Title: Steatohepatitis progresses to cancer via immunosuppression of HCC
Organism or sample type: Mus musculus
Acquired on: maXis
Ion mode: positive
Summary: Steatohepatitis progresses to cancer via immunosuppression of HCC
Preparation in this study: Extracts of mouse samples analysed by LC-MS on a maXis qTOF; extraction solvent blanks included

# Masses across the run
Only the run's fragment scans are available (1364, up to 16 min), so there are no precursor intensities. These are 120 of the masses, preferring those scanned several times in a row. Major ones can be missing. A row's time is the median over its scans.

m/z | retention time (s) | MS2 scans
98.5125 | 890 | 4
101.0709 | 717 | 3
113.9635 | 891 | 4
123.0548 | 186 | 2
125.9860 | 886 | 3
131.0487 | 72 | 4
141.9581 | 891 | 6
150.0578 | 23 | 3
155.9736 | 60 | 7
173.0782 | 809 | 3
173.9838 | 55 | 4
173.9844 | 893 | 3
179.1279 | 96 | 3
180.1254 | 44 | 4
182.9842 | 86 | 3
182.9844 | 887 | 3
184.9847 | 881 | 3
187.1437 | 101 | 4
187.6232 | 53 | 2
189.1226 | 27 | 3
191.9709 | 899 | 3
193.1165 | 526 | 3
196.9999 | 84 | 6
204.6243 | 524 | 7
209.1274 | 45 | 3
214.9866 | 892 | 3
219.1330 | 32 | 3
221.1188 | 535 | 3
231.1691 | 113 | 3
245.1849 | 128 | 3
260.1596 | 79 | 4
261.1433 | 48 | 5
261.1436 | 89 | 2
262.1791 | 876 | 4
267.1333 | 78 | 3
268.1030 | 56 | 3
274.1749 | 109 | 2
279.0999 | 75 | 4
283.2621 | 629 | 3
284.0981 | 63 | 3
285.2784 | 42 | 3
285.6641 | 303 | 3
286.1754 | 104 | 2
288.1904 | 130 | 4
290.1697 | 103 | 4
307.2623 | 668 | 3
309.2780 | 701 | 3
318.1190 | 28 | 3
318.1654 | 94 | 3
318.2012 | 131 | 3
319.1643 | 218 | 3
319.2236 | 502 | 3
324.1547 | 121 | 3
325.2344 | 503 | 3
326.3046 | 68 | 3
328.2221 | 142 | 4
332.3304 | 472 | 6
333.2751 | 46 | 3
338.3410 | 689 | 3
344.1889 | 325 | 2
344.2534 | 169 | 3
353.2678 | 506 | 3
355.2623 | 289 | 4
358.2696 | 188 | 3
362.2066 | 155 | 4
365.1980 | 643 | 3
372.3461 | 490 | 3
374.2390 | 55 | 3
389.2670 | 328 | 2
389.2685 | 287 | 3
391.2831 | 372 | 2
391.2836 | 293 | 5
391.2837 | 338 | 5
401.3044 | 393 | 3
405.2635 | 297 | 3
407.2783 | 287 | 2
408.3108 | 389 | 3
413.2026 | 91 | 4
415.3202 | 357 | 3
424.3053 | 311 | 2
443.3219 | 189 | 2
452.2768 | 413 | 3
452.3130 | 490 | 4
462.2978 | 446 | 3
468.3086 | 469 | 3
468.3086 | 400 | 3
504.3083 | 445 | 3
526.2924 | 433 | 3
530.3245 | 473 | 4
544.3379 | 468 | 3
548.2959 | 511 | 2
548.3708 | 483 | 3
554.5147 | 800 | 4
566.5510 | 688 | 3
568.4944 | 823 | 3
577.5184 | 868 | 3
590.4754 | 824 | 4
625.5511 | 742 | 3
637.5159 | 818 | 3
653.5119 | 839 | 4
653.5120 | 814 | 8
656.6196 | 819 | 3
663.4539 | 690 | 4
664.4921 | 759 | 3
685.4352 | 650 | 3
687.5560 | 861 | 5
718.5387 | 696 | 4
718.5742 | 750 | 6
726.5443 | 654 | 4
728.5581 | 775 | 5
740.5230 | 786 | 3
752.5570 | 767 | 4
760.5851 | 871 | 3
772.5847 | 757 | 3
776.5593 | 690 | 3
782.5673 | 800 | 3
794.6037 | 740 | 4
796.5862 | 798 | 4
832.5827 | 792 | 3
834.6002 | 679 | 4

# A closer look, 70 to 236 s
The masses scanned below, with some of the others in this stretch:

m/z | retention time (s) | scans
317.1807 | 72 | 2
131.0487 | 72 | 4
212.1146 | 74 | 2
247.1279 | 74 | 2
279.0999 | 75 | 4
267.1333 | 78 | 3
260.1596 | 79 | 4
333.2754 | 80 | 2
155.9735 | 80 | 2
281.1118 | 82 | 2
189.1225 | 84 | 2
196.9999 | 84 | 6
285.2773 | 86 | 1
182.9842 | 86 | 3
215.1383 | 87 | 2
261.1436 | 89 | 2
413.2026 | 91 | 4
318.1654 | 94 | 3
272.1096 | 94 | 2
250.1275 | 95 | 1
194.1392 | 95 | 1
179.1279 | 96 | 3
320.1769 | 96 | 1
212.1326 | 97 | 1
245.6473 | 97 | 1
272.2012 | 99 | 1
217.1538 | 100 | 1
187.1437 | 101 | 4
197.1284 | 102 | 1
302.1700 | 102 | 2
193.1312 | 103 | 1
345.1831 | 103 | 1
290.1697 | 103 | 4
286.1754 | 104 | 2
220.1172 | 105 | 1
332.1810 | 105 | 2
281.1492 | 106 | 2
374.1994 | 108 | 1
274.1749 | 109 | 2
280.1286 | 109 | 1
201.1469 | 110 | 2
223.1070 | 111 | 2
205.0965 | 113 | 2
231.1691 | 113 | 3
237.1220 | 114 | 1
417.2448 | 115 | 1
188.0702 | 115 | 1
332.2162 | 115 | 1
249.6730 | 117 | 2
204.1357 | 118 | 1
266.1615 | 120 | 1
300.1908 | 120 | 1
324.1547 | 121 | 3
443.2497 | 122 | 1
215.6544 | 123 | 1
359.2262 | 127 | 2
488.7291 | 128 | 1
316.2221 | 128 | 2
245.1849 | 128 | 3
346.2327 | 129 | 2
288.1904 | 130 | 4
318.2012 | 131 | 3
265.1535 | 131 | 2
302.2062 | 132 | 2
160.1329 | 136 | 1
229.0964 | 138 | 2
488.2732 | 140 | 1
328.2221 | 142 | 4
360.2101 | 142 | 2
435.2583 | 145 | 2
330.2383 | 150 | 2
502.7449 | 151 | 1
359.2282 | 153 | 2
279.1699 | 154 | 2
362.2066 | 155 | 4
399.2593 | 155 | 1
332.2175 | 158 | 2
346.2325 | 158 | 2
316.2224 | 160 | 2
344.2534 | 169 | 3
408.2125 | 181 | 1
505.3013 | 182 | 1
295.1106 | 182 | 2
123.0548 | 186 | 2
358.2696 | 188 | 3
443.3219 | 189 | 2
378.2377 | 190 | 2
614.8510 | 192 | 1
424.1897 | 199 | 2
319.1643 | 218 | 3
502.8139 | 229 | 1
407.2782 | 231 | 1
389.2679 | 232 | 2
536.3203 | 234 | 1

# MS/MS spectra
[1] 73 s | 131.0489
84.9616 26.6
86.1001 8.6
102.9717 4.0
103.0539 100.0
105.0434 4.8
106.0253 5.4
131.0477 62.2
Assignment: Composition C9H7O+; not identified further.
Annotated peaks:
131.0477: precursor
103.0539: C8H7+ (loss of CO)

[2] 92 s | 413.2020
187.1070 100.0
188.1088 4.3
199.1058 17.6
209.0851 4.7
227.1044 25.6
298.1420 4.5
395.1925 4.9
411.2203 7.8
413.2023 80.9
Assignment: C18H29N4O7+; most likely C18H28N4O7 as [M+H]+. No structure assigned.
Annotated peaks:
413.2023: precursor
395.1925: C18H27N4O6+ (loss of H2O)
199.1058: C9H15N2O3+
187.1070: C8H15N2O3+
Ranked candidates for C18H28N4O7 [M+H]+:
CC(NC(=O)C1CCCN1C(=O)C(CCC(=O)O)NC(=O)C1CCCN1)C(=O)O (in silico) (0.20)
something else (0.80)

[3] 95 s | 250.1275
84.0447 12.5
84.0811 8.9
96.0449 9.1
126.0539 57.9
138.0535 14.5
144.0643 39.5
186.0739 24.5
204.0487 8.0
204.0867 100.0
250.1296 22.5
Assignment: Tentatively CCOC1OC(CO)C(O)C(O)C1NC(C)=O (C10H19NO6, [M+H]+). Likely class: Organooxygen compounds.
Annotated peaks:
250.1296: precursor
204.0867: C8H14NO5+ (loss of C2H6O)
144.0643: C6H10NO3+
138.0535: C7H8NO2+
126.0539: C6H8NO2+
96.0449: C5H6NO+
84.0811: C5H10N+
84.0447: C4H6NO+
Ranked candidates for C10H19NO6 [M+H]+:
CCOC1OC(CO)C(O)C(O)C1NC(C)=O (0.59)
something else (0.41)

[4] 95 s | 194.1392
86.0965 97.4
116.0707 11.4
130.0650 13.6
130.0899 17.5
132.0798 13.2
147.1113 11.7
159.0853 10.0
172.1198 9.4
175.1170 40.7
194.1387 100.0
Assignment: By mass alone: 86.0965 C5H12N+.

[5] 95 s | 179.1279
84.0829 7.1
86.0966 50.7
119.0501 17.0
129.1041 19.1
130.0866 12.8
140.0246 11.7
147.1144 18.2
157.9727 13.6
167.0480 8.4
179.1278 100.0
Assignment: By mass alone: 86.0966 C5H12N+.

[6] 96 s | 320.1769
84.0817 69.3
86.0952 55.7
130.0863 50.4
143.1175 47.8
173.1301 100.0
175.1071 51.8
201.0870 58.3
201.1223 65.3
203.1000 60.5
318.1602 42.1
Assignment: By mass alone: 86.0952 C5H12N+, 84.0817 C5H10N+.

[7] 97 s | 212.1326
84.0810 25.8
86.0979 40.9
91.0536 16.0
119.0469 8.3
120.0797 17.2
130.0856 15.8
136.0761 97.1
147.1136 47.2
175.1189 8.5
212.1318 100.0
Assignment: Unassigned.

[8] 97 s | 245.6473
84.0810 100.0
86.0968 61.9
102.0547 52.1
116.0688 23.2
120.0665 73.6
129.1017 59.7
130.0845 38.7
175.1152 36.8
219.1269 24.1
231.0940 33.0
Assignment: No confident match or formula.

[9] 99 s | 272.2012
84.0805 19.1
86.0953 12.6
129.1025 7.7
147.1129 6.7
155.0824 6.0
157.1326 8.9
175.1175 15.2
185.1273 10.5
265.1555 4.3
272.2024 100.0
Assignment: Best ion formula, uncertain: C18H26NO+.

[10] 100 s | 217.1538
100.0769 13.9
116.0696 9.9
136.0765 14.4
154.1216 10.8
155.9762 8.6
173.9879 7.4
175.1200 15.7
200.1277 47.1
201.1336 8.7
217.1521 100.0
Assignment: Candidate ion formulas, none certain: C10H21N2O3+, score 0.78. Top candidate: [M+H]+ of C10H20N2O3. Under C10H21N2O3+: fragment formulas: 200.1277 C10H18NO3+, 154.1216 C9H16NO+, 136.0765 C8H10NO+, 116.0696 C5H10NO2+. Neutral losses: NH3 to 200.1277.

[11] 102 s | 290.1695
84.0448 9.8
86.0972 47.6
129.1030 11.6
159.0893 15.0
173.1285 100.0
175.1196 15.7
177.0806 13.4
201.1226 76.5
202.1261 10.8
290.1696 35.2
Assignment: C12H24N3O5+; most likely C12H23N3O5 as [M+H]+. No structure assigned.
Annotated peaks:
290.1696: precursor
201.1226: C9H17N2O3+ (loss of C3H7NO2)
173.1285: C8H17N2O2+
129.1030: C6H13N2O+
86.0972: C5H12N+
84.0448: C4H6NO+

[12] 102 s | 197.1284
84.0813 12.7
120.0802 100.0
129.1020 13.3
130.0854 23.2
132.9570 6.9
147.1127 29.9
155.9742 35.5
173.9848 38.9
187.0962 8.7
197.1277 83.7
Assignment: Composition C10H17N2O2+; not identified further. This scan alone may not settle the call.
Annotated peaks:
197.1277: precursor
147.1127: C6H15N2O2+ (loss of C4H2)
130.0854: C6H12NO2+ (loss of C4H5N)
129.1020: C6H13N2O+ (loss of C4H4O)
120.0802: C8H10N+ (loss of C2H7NO2)
84.0813: C5H10N+

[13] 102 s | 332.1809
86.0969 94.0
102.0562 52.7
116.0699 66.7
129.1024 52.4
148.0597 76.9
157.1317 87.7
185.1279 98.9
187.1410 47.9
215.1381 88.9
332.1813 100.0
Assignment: Best ion formula, uncertain: C14H26N3O6+.
Annotated peaks:
332.1813: precursor
215.1381: C10H19N2O3+
185.1279: C9H17N2O2+
148.0597: C5H10NO4+
129.1024: C6H13N2O+
116.0699: C5H10NO2+
86.0969: C5H12N+

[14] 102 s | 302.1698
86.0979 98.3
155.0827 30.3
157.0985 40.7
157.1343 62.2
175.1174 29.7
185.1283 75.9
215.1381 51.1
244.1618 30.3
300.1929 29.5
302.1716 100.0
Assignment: C13H24N3O5+; most likely C13H23N3O5 as [M+H]+. No structure assigned.
Annotated peaks:
302.1716: precursor
215.1381: C10H19N2O3+ (loss of C3H5NO2)
185.1283: C9H17N2O2+
157.1343: C8H17N2O+

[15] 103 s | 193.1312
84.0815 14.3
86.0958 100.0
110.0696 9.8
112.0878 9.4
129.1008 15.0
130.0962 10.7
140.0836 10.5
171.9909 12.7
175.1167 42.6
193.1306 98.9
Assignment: By mass alone: 86.0958 C5H12N+, 84.0815 C5H10N+.

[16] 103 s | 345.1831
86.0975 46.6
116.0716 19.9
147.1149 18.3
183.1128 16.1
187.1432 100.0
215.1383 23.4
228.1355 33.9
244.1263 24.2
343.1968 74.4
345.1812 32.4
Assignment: Unknown.

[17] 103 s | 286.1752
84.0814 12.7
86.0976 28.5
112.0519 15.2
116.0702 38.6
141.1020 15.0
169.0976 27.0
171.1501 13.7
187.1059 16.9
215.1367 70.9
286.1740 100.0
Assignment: C13H24N3O4+; most likely C13H23N3O4 as [M+H]+. No structure assigned.
Annotated peaks:
286.1740: precursor
187.1059: C8H15N2O3+ (loss of C5H9NO)
169.0976: C8H13N2O2+
141.1020: C7H13N2O+
116.0702: C5H10NO2+
84.0814: C5H10N+
Ranked candidates for C13H23N3O4 [M+H]+:
Ala-Pro-Val, CC(N)C(=O)N1CCCC1C(=O)NC(C(=O)O)C(C)C (0.24)
something else (0.76)

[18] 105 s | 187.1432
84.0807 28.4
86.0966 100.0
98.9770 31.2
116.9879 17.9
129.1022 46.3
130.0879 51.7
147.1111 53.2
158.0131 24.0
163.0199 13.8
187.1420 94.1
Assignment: C9H19N2O2+; most likely C9H18N2O2 as [M+H]+. No structure assigned. This scan alone may not settle the call.
Annotated peaks:
187.1420: precursor
147.1111: C6H15N2O2+ (loss of C3H4)
129.1022: C6H13N2O+ (loss of C3H6O)
86.0966: C5H12N+
84.0807: C5H10N+

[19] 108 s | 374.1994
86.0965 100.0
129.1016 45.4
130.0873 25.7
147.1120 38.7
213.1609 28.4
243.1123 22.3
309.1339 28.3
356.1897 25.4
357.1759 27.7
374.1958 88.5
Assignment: Neutral losses: H2O to 356.1897. By mass alone: 147.1120 C6H15N2O2+, 86.0965 C5H12N+.

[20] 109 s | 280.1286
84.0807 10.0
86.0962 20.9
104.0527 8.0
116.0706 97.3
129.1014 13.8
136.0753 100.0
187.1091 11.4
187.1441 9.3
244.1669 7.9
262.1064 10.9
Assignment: C13H18N3O4+; most likely C13H17N3O4 as [M+H]+. No structure assigned. Likely class: Carboxylic acids and derivatives.
Annotated peaks:
187.1091: C11H13N3+•
136.0753: C8H10NO+
129.1014: C6H13N2O+
116.0706: C5H10NO2+
86.0962: C5H12N+
84.0807: C5H10N+

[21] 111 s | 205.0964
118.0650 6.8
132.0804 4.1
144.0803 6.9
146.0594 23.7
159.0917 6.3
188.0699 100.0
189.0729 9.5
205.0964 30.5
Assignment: [M+H]+, C11H12N2O2, c1(CC(N)C(=O)O)c[nH]c2ccccc12, Tryptophan [level 2] The spectrum does not separate it from O=C(O)CNCc1c[nH]c2ccccc12. Compound class: Organoheterocyclic compounds > Indoles and derivatives.
Annotated peaks:
205.0964: precursor
188.0699: C11H10NO2+ (loss of NH3)
159.0917: C10H11N2+ (loss of CH2O2)
146.0594: C9H8NO+ (loss of C2H5NO)
144.0803: C10H10N+ (loss of CH3NO2)
132.0804: C9H10N+ (loss of C2H3NO2)
118.0650: C8H8N+ (loss of C3H5NO2)

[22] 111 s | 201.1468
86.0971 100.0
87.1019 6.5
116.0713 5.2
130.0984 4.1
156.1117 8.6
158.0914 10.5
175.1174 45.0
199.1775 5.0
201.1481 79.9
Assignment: Unassigned.

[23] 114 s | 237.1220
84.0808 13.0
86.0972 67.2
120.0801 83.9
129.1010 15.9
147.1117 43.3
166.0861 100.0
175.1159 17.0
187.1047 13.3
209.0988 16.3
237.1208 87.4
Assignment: Tentatively Ala-phe, CC(N)C(=O)NC(Cc1ccccc1)C(=O)O or a related isomer (C12H16N2O3, [M+H]+).
Annotated peaks:
237.1208: precursor
166.0861: C9H12NO2+ (loss of C3H5NO)
129.1010: C6H13N2O+
120.0801: C8H10N+
86.0972: C5H12N+
84.0808: C5H10N+
Ranked candidates for C12H16N2O3 [M+H]+:
Ala-phe, CC(N)C(=O)NC(Cc1ccccc1)C(=O)O (0.34)
beta-Ala-Phe, NCCC(=O)NC(Cc1ccccc1)C(=O)O (0.07)
something else (0.59)

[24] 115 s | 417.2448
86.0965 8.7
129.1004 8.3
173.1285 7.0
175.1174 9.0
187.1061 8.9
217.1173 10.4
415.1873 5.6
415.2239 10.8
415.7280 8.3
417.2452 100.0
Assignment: C17H33N6O6+; most likely C17H32N6O6 as [M+H]+. No structure assigned. Likely class: Polypeptides. This scan alone may not settle the call.
Annotated peaks:
417.2452: precursor
175.1174: C6H15N4O2+
173.1285: C8H17N2O2+
86.0965: C5H12N+

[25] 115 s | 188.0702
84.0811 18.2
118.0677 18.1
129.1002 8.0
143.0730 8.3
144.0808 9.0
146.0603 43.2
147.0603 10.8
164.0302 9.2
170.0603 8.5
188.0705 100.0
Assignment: Comes out with scan 21, and the two masses fit one molecule, C11H12N2O2, as [M+H]+ there and [M+H-NH3]+ here. So this ion is probably C11H10NO2+.

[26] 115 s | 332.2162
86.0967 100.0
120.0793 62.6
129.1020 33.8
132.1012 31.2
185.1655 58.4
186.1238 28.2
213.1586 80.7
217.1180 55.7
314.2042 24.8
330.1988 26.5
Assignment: Best ion formula, uncertain: C15H30N3O5+.
Annotated peaks:
314.2042: C15H28N3O4+ (loss of H2O)
217.1180: C9H17N2O4+
213.1586: C11H21N2O2+
186.1238: C8H16N3O2+
185.1655: C10H21N2O+
132.1012: C6H14NO2+
129.1020: C6H13N2O+
120.0793: C8H10N+
86.0967: C5H12N+
Ranked candidates for C15H29N3O5 [M+H]+:
Ile-Ser-Ile, CCC(C)C(N)C(=O)NC(CO)C(=O)NC(C(=O)O)C(C)CC (0.06)
Leu-Ser-Leu, CC(C)CC(N)C(=O)NC(CO)C(=O)NC(CC(C)C)C(=O)O (0.04)
Ser-Ile-Ile, CCC(C)C(NC(=O)C(NC(=O)C(N)CO)C(C)CC)C(=O)O (0.03)
Leu-Val-Thr, CC(C)CC(N)C(=O)NC(C(=O)NC(C(=O)O)C(C)O)C(C)C (0.03)
something else (0.84)

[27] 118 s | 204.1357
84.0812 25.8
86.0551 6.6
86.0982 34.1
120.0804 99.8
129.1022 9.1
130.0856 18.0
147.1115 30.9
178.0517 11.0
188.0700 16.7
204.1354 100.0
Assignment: Best ion formula, uncertain: C8H18N3O3+. This scan alone may not settle the call.

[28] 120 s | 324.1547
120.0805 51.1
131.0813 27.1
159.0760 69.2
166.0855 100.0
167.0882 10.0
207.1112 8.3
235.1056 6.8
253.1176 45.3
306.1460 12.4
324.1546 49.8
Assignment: Likely Ala-Ser-Phe, CC(N)C(=O)NC(CO)C(=O)NC(Cc1ccccc1)C(=O)O or a close isomer (C15H21N3O5, [M+H]+).
Annotated peaks:
324.1546: precursor
306.1460: C15H20N3O4+ (loss of H2O)
253.1176: C12H17N2O4+ (loss of C3H5NO)
235.1056: C12H15N2O3+ (loss of C3H7NO2)
207.1112: C11H15N2O2+
166.0855: C9H12NO2+
159.0760: C6H11N2O3+
131.0813: C5H11N2O2+
120.0805: C8H10N+

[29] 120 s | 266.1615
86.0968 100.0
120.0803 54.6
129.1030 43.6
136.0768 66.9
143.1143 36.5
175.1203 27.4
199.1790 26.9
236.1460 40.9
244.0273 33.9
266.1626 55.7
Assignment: Neutral losses: C6H12O6 to 86.0968. By mass alone: 129.1030 C6H13N2O+, 120.0803 C8H10N+, 86.0968 C5H12N+.

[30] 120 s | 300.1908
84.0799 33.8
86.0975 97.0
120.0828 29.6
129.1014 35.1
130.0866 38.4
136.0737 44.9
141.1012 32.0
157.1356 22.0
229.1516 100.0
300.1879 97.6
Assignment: By mass alone: 130.0866 C6H12NO2+, 84.0799 C5H10N+.

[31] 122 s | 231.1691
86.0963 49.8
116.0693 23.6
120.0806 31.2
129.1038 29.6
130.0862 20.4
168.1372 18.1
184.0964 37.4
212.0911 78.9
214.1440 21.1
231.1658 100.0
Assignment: By mass alone: 116.0693 C5H10NO2+, 86.0963 C5H12N+.

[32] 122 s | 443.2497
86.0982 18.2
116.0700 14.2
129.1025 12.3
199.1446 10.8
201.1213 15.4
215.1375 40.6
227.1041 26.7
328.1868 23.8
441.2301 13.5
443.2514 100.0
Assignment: Best ion formula, uncertain: C20H35N4O7+.
Annotated peaks:
443.2514: precursor
328.1868: C15H26N3O5+
227.1041: C13H13N3O+•
215.1375: C10H19N2O3+
201.1213: C9H17N2O3+
199.1446: C10H19N2O2+
129.1025: C6H13N2O+
116.0700: C5H10NO2+

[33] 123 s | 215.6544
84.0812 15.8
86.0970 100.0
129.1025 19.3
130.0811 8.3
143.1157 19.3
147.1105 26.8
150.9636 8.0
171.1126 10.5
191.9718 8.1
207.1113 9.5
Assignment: Not annotated.

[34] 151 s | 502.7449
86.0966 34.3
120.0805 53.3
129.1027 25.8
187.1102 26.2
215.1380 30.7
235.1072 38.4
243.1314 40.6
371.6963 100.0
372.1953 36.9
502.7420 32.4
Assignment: By mass alone: 129.1027 C6H13N2O+, 120.0805 C8H10N+, 86.0966 C5H12N+.

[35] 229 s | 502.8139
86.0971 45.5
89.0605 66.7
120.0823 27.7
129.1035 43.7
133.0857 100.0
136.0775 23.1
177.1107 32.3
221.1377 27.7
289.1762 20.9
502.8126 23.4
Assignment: By mass alone: 89.0605 C4H9O2+, 86.0971 C5H12N+.

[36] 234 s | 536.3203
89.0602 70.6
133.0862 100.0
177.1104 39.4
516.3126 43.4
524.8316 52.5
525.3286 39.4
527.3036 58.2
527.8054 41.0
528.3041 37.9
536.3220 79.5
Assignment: Neutral losses: HF to 516.3126. By mass alone: 133.0862 C6H13O3+, 89.0602 C4H9O2+.

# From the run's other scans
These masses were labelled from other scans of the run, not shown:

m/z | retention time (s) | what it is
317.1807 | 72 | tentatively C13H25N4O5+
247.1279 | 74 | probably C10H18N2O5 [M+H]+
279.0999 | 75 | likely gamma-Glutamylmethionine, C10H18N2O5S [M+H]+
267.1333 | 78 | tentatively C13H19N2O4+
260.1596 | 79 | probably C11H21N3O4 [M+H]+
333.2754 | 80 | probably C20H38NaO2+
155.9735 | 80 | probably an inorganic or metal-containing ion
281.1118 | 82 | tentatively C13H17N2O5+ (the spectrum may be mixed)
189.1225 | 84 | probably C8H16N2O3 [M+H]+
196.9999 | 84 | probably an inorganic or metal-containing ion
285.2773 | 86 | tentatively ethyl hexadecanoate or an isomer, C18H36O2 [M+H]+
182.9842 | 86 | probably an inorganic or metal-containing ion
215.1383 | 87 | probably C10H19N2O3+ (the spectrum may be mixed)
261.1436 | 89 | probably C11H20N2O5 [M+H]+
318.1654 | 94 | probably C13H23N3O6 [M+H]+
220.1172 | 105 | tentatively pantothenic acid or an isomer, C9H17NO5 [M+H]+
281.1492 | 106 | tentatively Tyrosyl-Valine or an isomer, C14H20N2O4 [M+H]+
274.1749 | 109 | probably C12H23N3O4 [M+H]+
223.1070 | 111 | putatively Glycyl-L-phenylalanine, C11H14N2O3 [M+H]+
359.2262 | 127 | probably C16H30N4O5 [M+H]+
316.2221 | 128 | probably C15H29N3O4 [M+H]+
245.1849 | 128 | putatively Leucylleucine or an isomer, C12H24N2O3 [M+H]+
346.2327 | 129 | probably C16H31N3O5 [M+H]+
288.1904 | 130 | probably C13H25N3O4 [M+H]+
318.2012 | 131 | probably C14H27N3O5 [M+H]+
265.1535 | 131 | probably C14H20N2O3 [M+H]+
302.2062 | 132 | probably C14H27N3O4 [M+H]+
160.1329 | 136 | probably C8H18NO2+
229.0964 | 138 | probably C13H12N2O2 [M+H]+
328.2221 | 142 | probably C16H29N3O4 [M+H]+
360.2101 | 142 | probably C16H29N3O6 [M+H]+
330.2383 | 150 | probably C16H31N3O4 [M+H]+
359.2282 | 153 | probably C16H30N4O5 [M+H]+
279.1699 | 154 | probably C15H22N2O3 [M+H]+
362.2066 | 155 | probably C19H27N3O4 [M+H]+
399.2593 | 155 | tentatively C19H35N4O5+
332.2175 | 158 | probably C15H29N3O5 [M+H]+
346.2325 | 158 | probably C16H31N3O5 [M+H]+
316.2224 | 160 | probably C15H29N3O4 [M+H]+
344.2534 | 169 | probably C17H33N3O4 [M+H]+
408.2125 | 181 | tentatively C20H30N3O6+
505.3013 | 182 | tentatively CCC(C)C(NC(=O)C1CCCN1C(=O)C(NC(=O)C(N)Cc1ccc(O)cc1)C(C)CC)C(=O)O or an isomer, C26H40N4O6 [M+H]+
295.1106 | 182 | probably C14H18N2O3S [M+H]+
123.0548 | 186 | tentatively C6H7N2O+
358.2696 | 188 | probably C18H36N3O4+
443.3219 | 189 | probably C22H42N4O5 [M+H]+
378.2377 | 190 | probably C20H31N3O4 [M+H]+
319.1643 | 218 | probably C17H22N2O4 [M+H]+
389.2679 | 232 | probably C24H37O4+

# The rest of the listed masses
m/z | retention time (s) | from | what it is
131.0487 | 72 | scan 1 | C9H7O+
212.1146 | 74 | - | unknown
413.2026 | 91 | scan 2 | probably C18H28N4O7 [M+H]+
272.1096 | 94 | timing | probably [M+Na]+ of the molecule that gives 250.1275 (tentatively CCOC1OC(CO)C(O)C(O)C1NC(C)=O)
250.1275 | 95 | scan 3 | tentatively CCOC1OC(CO)C(O)C(O)C1NC(C)=O, C10H19NO6 [M+H]+
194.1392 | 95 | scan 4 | unknown
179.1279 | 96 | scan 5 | unknown
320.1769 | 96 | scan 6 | unknown
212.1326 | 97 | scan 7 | unknown
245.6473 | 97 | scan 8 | unknown
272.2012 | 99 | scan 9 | tentatively C18H26NO+
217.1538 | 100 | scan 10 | unknown
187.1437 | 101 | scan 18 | probably C9H18N2O2 [M+H]+
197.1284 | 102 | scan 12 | probably C10H17N2O2+
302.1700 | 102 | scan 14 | probably C13H23N3O5 [M+H]+
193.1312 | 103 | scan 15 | unknown
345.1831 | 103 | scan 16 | unknown
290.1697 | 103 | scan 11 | probably C12H23N3O5 [M+H]+
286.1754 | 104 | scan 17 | probably C13H23N3O4 [M+H]+
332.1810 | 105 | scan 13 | tentatively C14H26N3O6+
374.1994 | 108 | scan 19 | unknown
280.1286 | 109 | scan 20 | probably C13H17N3O4 [M+H]+
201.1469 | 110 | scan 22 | unknown
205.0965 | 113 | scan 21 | putatively Tryptophan or an isomer, C11H12N2O2 [M+H]+
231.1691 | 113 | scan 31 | unknown
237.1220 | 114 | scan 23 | tentatively Ala-phe or an isomer, C12H16N2O3 [M+H]+
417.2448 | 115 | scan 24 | probably C17H32N6O6 [M+H]+
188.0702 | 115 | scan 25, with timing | probably [M+H-NH3]+ of the molecule that gives 205.0965 (putatively Tryptophan or an isomer)
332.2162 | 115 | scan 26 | tentatively C15H30N3O5+
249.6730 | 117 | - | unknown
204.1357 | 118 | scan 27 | tentatively C8H18N3O3+
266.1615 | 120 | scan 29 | unknown
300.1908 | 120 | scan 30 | unknown
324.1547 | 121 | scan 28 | likely Ala-Ser-Phe or an isomer, C15H21N3O5 [M+H]+
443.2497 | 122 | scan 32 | tentatively C20H35N4O7+
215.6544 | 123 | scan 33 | unknown
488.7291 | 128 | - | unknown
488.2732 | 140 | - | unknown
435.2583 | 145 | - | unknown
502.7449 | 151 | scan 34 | unknown
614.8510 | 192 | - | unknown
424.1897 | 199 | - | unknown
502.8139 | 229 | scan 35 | unknown
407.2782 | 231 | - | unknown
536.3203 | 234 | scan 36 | unknown

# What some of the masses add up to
- At 95 s, 2 masses probably come from one molecule, tentatively CCOC1OC(CO)C(O)C(O)C1NC(C)=O (C10H19NO6): 250.1275 [M+H]+ and 272.1096 [M+Na]+.
- At 113 s, 2 masses probably come from one molecule, putatively Tryptophan or an isomer (C11H12N2O2): 205.0965 [M+H]+ and 188.0702 [M+H-NH3]+.